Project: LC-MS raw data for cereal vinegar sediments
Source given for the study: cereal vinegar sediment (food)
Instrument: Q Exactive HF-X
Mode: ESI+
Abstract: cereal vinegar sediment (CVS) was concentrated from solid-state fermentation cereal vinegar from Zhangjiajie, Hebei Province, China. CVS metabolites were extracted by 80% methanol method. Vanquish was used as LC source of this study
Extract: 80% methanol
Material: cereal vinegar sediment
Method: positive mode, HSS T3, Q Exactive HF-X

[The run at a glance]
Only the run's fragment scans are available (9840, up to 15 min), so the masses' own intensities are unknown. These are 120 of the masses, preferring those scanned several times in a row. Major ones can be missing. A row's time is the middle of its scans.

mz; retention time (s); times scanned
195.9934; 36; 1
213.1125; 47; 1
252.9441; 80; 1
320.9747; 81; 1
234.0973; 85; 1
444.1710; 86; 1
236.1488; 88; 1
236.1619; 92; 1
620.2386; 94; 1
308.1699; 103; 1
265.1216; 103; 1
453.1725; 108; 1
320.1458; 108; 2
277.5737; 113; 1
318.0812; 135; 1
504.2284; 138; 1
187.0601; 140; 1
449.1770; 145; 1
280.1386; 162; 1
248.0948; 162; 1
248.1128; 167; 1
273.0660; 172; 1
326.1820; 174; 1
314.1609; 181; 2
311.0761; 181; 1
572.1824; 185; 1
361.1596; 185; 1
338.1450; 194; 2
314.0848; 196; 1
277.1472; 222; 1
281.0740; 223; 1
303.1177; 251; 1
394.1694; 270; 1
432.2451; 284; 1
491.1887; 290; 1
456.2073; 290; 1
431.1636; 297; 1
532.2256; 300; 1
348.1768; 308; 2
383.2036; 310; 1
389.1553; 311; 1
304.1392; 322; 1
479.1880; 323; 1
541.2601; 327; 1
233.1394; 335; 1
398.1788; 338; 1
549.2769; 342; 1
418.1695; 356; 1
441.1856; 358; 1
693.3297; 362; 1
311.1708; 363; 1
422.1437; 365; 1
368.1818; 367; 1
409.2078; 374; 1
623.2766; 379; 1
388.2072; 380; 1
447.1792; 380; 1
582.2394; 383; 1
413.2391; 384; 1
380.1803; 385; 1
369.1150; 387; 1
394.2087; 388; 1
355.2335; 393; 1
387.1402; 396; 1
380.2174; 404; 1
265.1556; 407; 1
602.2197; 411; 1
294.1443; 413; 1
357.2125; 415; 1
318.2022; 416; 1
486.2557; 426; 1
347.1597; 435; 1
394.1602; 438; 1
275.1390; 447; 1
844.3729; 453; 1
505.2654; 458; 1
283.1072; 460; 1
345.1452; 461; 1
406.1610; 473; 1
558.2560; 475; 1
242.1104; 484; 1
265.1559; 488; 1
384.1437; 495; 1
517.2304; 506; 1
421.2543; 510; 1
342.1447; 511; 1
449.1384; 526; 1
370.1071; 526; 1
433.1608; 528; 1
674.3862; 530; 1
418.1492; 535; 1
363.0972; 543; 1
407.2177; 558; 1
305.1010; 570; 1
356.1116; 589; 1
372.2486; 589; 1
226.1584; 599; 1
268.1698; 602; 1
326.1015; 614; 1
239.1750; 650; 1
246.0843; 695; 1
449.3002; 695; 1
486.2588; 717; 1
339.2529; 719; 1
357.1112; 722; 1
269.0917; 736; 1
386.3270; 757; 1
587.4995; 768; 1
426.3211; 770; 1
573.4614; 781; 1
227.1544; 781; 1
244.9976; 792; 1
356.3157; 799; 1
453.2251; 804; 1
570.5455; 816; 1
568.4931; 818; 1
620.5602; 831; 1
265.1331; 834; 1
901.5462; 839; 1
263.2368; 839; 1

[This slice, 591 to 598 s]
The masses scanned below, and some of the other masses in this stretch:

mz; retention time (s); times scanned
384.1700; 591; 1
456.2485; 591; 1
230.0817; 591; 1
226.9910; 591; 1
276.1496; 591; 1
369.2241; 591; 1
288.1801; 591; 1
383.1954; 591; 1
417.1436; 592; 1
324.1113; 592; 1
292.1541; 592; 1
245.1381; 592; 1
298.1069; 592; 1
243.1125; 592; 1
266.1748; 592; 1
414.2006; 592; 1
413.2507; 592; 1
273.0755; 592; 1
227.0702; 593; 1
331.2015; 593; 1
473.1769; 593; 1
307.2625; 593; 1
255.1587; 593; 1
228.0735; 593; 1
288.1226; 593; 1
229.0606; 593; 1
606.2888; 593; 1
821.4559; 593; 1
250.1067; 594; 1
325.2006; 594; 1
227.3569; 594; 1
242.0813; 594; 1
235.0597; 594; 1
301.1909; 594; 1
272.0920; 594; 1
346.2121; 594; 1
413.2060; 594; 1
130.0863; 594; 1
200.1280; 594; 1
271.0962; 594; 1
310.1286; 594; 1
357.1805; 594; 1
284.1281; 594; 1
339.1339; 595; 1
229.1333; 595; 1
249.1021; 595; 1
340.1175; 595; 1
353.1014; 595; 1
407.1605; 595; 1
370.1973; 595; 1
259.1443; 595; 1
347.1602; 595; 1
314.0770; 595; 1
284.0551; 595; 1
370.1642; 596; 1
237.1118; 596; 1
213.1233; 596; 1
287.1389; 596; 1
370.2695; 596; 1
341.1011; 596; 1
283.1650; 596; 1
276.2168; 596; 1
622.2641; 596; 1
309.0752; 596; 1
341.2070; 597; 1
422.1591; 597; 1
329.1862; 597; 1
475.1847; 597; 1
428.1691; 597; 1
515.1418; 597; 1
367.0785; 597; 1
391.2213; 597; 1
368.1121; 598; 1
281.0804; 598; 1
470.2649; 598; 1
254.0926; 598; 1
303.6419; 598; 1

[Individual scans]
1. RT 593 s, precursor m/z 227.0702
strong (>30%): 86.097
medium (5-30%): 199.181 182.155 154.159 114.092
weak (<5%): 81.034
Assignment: By mass alone: 86.097 C5H12N+. Formula: undetermined. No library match.

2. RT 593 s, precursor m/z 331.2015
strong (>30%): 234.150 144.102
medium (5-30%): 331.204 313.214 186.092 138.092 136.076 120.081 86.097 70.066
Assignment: Formula candidates: C19H27N2O3+ 0.72. The first would be C19H26N2O3 as [M+H]+. If C19H27N2O3+: fragments: 234.150 C14H20NO2+, 144.102 C7H14NO2+. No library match.

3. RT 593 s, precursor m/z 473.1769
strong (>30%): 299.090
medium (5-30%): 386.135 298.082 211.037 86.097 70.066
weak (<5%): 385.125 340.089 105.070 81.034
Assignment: By mass alone: 86.097 C5H12N+, 70.066 C4H8N+. Formula: undetermined. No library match.

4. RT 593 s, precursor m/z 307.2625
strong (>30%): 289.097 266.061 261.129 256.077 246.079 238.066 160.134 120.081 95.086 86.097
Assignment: By mass alone: 95.086 C7H11+, 86.097 C5H12N+. Formula: undetermined. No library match.

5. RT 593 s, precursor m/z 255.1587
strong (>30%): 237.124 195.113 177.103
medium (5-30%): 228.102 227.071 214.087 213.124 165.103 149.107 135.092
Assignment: Ion formula probably C14H23O4+. The call may need more than this one scan. Some main peaks are unassigned, so the spectrum may be mixed.

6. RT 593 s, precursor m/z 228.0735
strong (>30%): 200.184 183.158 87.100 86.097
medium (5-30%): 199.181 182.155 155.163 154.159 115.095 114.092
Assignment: Formula: undetermined. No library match.

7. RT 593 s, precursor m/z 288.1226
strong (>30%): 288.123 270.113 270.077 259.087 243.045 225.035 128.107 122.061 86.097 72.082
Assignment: Mass differences fit H2O to 270.113. Assigned ions: 122.061 C7H8NO+, 86.097 C5H12N+, 72.082 C4H10N+. Ion C16H18NO4+, likely [M+H]+ of C16H17NO4; structure open.

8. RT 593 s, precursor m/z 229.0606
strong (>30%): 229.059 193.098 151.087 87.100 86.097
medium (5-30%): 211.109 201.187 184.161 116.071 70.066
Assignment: The ion is C12H9N2O3+. A better scan would help confirm this. Some main peaks are unassigned, so the spectrum may be mixed.

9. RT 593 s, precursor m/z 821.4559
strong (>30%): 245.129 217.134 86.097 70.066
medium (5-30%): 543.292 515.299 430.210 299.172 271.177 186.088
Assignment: By mass alone: 86.097 C5H12N+, 70.066 C4H8N+. Formula: undetermined. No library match.

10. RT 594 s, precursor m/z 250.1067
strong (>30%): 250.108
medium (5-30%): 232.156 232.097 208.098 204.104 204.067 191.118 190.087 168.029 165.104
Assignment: Mass differences fit H2O to 232.097, C2H2O to 208.098, C2H6O to 204.067, C2H4O2 to 190.087. Ion formula probably C13H16NO4+. May be an in-source fragment.

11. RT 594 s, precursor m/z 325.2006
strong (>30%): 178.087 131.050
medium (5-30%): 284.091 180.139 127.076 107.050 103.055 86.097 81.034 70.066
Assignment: By mass alone: 127.076 C7H11O2+, 107.050 C7H7O+, 103.055 C8H7+, 81.034 C5H5O+, 70.066 C4H8N+. Formula: undetermined. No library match.

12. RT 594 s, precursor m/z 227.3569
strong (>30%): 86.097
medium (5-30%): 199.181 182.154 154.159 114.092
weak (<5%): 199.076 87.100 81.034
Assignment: Formula: undetermined. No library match.

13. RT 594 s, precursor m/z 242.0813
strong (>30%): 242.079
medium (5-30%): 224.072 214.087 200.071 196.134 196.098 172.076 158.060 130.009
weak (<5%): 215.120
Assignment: Mass differences fit H2O to 224.072, CO to 214.087, C2H2O to 200.071. By mass alone: 158.060 C10H8NO+. Formula: undetermined. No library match.

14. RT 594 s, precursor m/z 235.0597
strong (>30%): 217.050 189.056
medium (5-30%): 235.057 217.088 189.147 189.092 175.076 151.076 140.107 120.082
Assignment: Mass differences fit H2O to 217.050, CH2O2 to 189.056. Formula: undetermined. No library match.

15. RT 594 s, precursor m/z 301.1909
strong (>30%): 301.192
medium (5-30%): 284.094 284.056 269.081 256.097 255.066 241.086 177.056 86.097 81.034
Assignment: Reads as metal adduct ion.

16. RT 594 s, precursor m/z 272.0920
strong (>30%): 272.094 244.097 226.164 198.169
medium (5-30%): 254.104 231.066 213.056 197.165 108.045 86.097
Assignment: Peaks explained: 231.066 C13H11O4+, 213.056 C13H9O3+, 108.045 C6H6NO+. Ion formula probably C15H14NO4+.

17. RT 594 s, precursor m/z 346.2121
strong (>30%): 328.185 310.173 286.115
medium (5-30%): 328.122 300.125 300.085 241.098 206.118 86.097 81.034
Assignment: The ion is C19H28N3O3+. This ion alone may not settle the call.

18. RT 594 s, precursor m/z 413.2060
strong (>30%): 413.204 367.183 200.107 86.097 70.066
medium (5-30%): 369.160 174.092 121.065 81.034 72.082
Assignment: By mass alone: 121.065 C8H9O+, 86.097 C5H12N+, 81.034 C5H5O+, 72.082 C4H10N+, 70.066 C4H8N+. Formula: undetermined. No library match.

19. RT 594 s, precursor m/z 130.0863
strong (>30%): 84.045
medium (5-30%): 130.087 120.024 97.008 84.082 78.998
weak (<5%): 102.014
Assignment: Peaks explained: 84.082 C5H10N+, 84.045 C4H6NO+. The ion is C6H12NO2+.

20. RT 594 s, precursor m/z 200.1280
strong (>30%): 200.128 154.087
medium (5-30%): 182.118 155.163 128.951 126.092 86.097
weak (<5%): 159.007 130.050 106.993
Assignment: Mass differences fit C2H6O to 154.087. Ion C10H18NO3+, likely [M+H]+ of C10H17NO3; structure open.

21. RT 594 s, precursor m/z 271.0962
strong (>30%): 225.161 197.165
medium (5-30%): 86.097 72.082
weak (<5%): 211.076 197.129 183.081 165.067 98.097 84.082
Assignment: The ion is C16H15O4+. This ion alone may not settle the call. Some main peaks are unassigned, so the spectrum may be mixed.

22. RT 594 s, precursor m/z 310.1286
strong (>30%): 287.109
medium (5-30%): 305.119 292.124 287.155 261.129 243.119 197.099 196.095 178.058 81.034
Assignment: By mass alone: 81.034 C5H5O+. Formula: undetermined. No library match.

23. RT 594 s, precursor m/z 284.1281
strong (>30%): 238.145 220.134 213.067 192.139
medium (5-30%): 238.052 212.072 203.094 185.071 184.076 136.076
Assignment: Assigned ions: 212.072 C13H10NO2+, 184.076 C12H10NO+, 136.076 C8H10NO+. Ion formula probably C17H18NO3+.

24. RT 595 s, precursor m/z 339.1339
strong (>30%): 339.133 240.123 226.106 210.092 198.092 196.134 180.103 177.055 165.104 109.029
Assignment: Mass differences fit C5H7NO3 to 210.092. Assigned product ions: 210.092 C14H12NO+, 198.092 C13H12NO+, 180.103 C10H14NO2+. Ion C19H19N2O4+, likely [M+H]+ of C19H18N2O4; structure open.

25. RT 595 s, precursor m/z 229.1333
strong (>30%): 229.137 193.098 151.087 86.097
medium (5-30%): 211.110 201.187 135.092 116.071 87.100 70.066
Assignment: Mass differences fit C6H6 to 151.087. By mass alone: 151.087 C8H11N2O+, 135.092 C8H11N2+, 86.097 C5H12N+, 70.066 C4H8N+. Formula: undetermined. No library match.

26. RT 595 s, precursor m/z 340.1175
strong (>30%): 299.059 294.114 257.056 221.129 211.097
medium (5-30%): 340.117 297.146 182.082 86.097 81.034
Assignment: Mass differences fit CH2O2 to 294.114. Ion formula probably C19H18NO5+. This ion alone may not settle the call.

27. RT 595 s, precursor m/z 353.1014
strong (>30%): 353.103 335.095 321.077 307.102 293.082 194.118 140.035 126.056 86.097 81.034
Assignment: Mass differences fit CH4O to 321.077, C2H4O2 to 293.082. By mass alone: 140.035 C6H6NO3+, 126.056 C6H8NO2+, 86.097 C5H12N+, 81.034 C5H5O+. Formula: undetermined. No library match.

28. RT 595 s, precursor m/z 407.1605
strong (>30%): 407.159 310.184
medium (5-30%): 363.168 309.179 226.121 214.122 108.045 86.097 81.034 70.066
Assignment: By mass alone: 108.045 C6H6NO+, 86.097 C5H12N+, 81.034 C5H5O+, 70.066 C4H8N+. Formula: undetermined. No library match.

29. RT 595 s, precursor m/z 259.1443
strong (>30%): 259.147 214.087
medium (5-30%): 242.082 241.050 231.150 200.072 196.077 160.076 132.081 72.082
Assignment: Mass differences fit CO to 231.150, C2H7N to 214.087. Assigned product ions: 214.087 C13H12NO2+, 132.081 C9H10N+, 72.082 C4H10N+. Ion formula probably C15H19N2O2+.

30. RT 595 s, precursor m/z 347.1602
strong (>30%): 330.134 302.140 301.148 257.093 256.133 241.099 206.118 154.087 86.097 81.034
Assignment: Peaks explained: 241.099 C14H13N2O2+, 206.118 C12H16NO2+. Ion formula probably C18H23N2O5+.

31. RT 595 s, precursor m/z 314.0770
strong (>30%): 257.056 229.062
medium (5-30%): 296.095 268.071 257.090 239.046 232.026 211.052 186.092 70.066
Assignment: Formula candidates: C15H12N3O5+ 0.91. The first would be C15H11N3O5 as [M+H]+. If C15H12N3O5+: assigned ions: 257.056 C13H9N2O4+, 239.046 C13H7N2O3+, 232.026 C11H6NO5+, 229.062 C12H9N2O3+. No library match.

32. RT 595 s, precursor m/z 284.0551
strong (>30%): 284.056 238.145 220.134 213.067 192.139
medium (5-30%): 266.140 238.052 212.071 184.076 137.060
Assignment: Mass differences fit CH2O2 to 238.052. Fragment formulas: 238.052 C14H8NO3+, 212.071 C13H10NO2+. Ion formula probably C15H10NO5+. Some main peaks are unassigned, so the spectrum may be mixed.

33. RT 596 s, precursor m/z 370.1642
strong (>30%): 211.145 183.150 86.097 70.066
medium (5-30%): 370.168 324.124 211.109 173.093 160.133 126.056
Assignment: Mass differences fit C2H6O to 324.124. By mass alone: 173.093 C7H13N2O3+, 126.056 C6H8NO2+, 86.097 C5H12N+, 70.066 C4H8N+. Formula: undetermined. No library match.

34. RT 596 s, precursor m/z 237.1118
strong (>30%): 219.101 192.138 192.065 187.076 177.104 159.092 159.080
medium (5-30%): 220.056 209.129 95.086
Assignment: By mass alone: 159.092 C10H11N2+, 95.086 C7H11+. Formula: undetermined. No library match.

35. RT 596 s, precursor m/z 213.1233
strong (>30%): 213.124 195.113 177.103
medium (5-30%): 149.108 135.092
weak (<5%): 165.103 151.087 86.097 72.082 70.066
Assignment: Fragment formulas: 195.113 C10H15N2O2+, 177.103 C10H13N2O+, 165.103 C9H13N2O+, 151.087 C8H11N2O+, 149.108 C9H13N2+, 135.092 C8H11N2+. Ion C10H17N2O3+, likely [M+H]+ of C10H16N2O3; structure open.
Possible structures for C10H16N2O3 [M+H]+ (probability): Cc1cnc(C)c(CC(O)C(O)CO)n1 (in silico): 0.08 | 4-(5,6-dimethylpyrazin-2-yl)butane-1,2,3-triol, Cc1ncc(CC(O)C(O)CO)nc1C: 0.07 | Cc1cnc(CC(O)C(O)CO)c(C)n1 (in silico): 0.04 | not listed: 0.81

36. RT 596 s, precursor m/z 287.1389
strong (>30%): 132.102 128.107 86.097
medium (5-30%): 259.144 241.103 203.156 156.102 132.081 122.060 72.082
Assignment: Peaks explained: 128.107 C7H14NO+, 86.097 C5H12N+. The ion is C16H19N2O3+.

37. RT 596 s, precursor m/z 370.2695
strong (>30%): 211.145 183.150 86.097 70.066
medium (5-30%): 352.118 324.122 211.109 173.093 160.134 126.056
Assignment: Fragments: 211.145 C11H19N2O2+, 183.150 C10H19N2O+, 173.093 C7H13N2O3+, 126.056 C6H8NO2+, 86.097 C5H12N+, 70.066 C4H8N+. Ion C19H36N3O4+, likely [M+H]+ of C19H35N3O4; structure open.

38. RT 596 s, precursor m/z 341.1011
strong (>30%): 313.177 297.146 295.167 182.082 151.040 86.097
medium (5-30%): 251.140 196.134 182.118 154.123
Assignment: By mass alone: 154.123 C9H16NO+, 86.097 C5H12N+. Formula: undetermined. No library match.

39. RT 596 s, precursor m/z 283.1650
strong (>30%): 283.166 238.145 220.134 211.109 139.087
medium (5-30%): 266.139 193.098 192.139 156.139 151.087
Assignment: Peaks explained: 238.145 C13H20NO3+, 220.134 C13H18NO2+, 211.109 C10H15N2O3+, 139.087 C7H11N2O+. The ion is C14H23N2O4+.

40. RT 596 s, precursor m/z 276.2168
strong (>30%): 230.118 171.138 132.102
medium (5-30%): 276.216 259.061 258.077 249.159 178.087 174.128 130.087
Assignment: Fragments: 174.128 C12H16N+, 171.138 C10H19O2+, 132.102 C6H14NO2+, 130.087 C6H12NO2+. Ion C14H30NO4+, likely [M+H]+ of C14H29NO4; structure open.

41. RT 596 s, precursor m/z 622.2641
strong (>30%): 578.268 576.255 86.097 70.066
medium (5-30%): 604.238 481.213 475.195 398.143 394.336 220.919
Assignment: By mass alone: 86.097 C5H12N+, 70.066 C4H8N+. Formula: undetermined. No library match.

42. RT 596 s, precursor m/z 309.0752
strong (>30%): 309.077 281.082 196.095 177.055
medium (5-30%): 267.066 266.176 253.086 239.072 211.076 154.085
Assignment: Mass differences fit CO to 281.082, C2H2O to 267.066. Formula candidates: C10H17N2O7S+ 0.09. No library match.

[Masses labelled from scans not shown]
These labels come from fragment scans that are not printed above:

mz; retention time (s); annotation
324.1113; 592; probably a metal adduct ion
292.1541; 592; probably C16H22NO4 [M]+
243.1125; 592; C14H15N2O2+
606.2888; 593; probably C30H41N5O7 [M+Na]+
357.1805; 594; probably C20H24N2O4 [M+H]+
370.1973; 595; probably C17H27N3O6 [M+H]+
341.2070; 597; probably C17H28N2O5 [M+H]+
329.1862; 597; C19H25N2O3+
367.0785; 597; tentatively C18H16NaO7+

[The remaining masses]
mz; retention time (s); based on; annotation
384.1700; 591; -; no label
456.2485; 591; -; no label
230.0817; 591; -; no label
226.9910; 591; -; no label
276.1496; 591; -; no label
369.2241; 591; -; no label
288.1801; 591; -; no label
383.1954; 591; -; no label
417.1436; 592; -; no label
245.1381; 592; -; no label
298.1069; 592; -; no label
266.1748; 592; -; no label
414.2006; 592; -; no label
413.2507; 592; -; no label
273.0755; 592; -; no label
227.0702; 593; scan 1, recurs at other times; no label (perhaps background, or a peak's tail)
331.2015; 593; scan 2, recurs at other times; no label (perhaps background, or a peak's tail)
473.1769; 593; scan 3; no label
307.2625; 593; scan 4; no label
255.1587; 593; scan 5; tentatively C14H23O4+ (the spectrum may be mixed)
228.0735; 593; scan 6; no label
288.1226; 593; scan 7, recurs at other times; probably C16H17NO4 [M+H]+ (perhaps background, or a peak's tail)
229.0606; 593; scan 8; probably C12H9N2O3+ (the spectrum may be mixed)
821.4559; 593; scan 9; no label
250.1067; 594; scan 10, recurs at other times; tentatively C13H16NO4+ (perhaps background, or a peak's tail)
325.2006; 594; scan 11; no label
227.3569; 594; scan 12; no label
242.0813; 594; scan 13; no label
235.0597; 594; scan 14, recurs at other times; no label (perhaps background, or a peak's tail)
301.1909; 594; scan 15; probably a metal adduct ion
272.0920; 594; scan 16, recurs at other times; tentatively C15H14NO4+ (perhaps background, or a peak's tail)
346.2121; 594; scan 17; probably C19H28N3O3+
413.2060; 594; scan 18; no label
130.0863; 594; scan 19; C6H12NO2+
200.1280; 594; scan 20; probably C10H17NO3 [M+H]+
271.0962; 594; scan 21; probably C16H15O4+ (the spectrum may be mixed)
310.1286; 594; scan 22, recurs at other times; no label (perhaps background, or a peak's tail)
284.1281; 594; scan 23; tentatively C17H18NO3+
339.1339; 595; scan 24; probably C19H18N2O4 [M+H]+
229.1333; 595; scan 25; no label
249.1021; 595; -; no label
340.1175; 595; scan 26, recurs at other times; tentatively C19H18NO5+ (perhaps background, or a peak's tail)
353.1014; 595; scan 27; no label
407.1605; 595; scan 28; no label
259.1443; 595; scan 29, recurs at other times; tentatively C15H19N2O2+ (perhaps background, or a peak's tail)
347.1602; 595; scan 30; tentatively C18H23N2O5+
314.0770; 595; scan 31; no label
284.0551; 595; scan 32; tentatively C15H10NO5+ (the spectrum may be mixed)
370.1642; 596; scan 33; no label
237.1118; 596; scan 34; no label
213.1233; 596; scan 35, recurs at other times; probably C10H16N2O3 [M+H]+ (perhaps background, or a peak's tail)
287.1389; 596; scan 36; C16H19N2O3+
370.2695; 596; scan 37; probably C19H35N3O4 [M+H]+
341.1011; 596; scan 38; no label
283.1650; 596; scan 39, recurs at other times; C14H23N2O4+ (perhaps background, or a peak's tail)
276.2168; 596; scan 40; probably C14H29NO4 [M+H]+
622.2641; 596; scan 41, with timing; probably [M+K]+ of the molecule that gives 606.2888 (C30H41N5O7)
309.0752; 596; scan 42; no label
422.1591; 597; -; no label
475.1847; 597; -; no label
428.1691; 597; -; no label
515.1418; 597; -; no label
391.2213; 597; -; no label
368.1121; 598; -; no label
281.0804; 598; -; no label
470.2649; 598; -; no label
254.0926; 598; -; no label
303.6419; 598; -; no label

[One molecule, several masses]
- At 593 s, 2 masses probably come from one molecule, C30H41N5O7: 606.2888 [M+Na]+ and 622.2641 [M+K]+.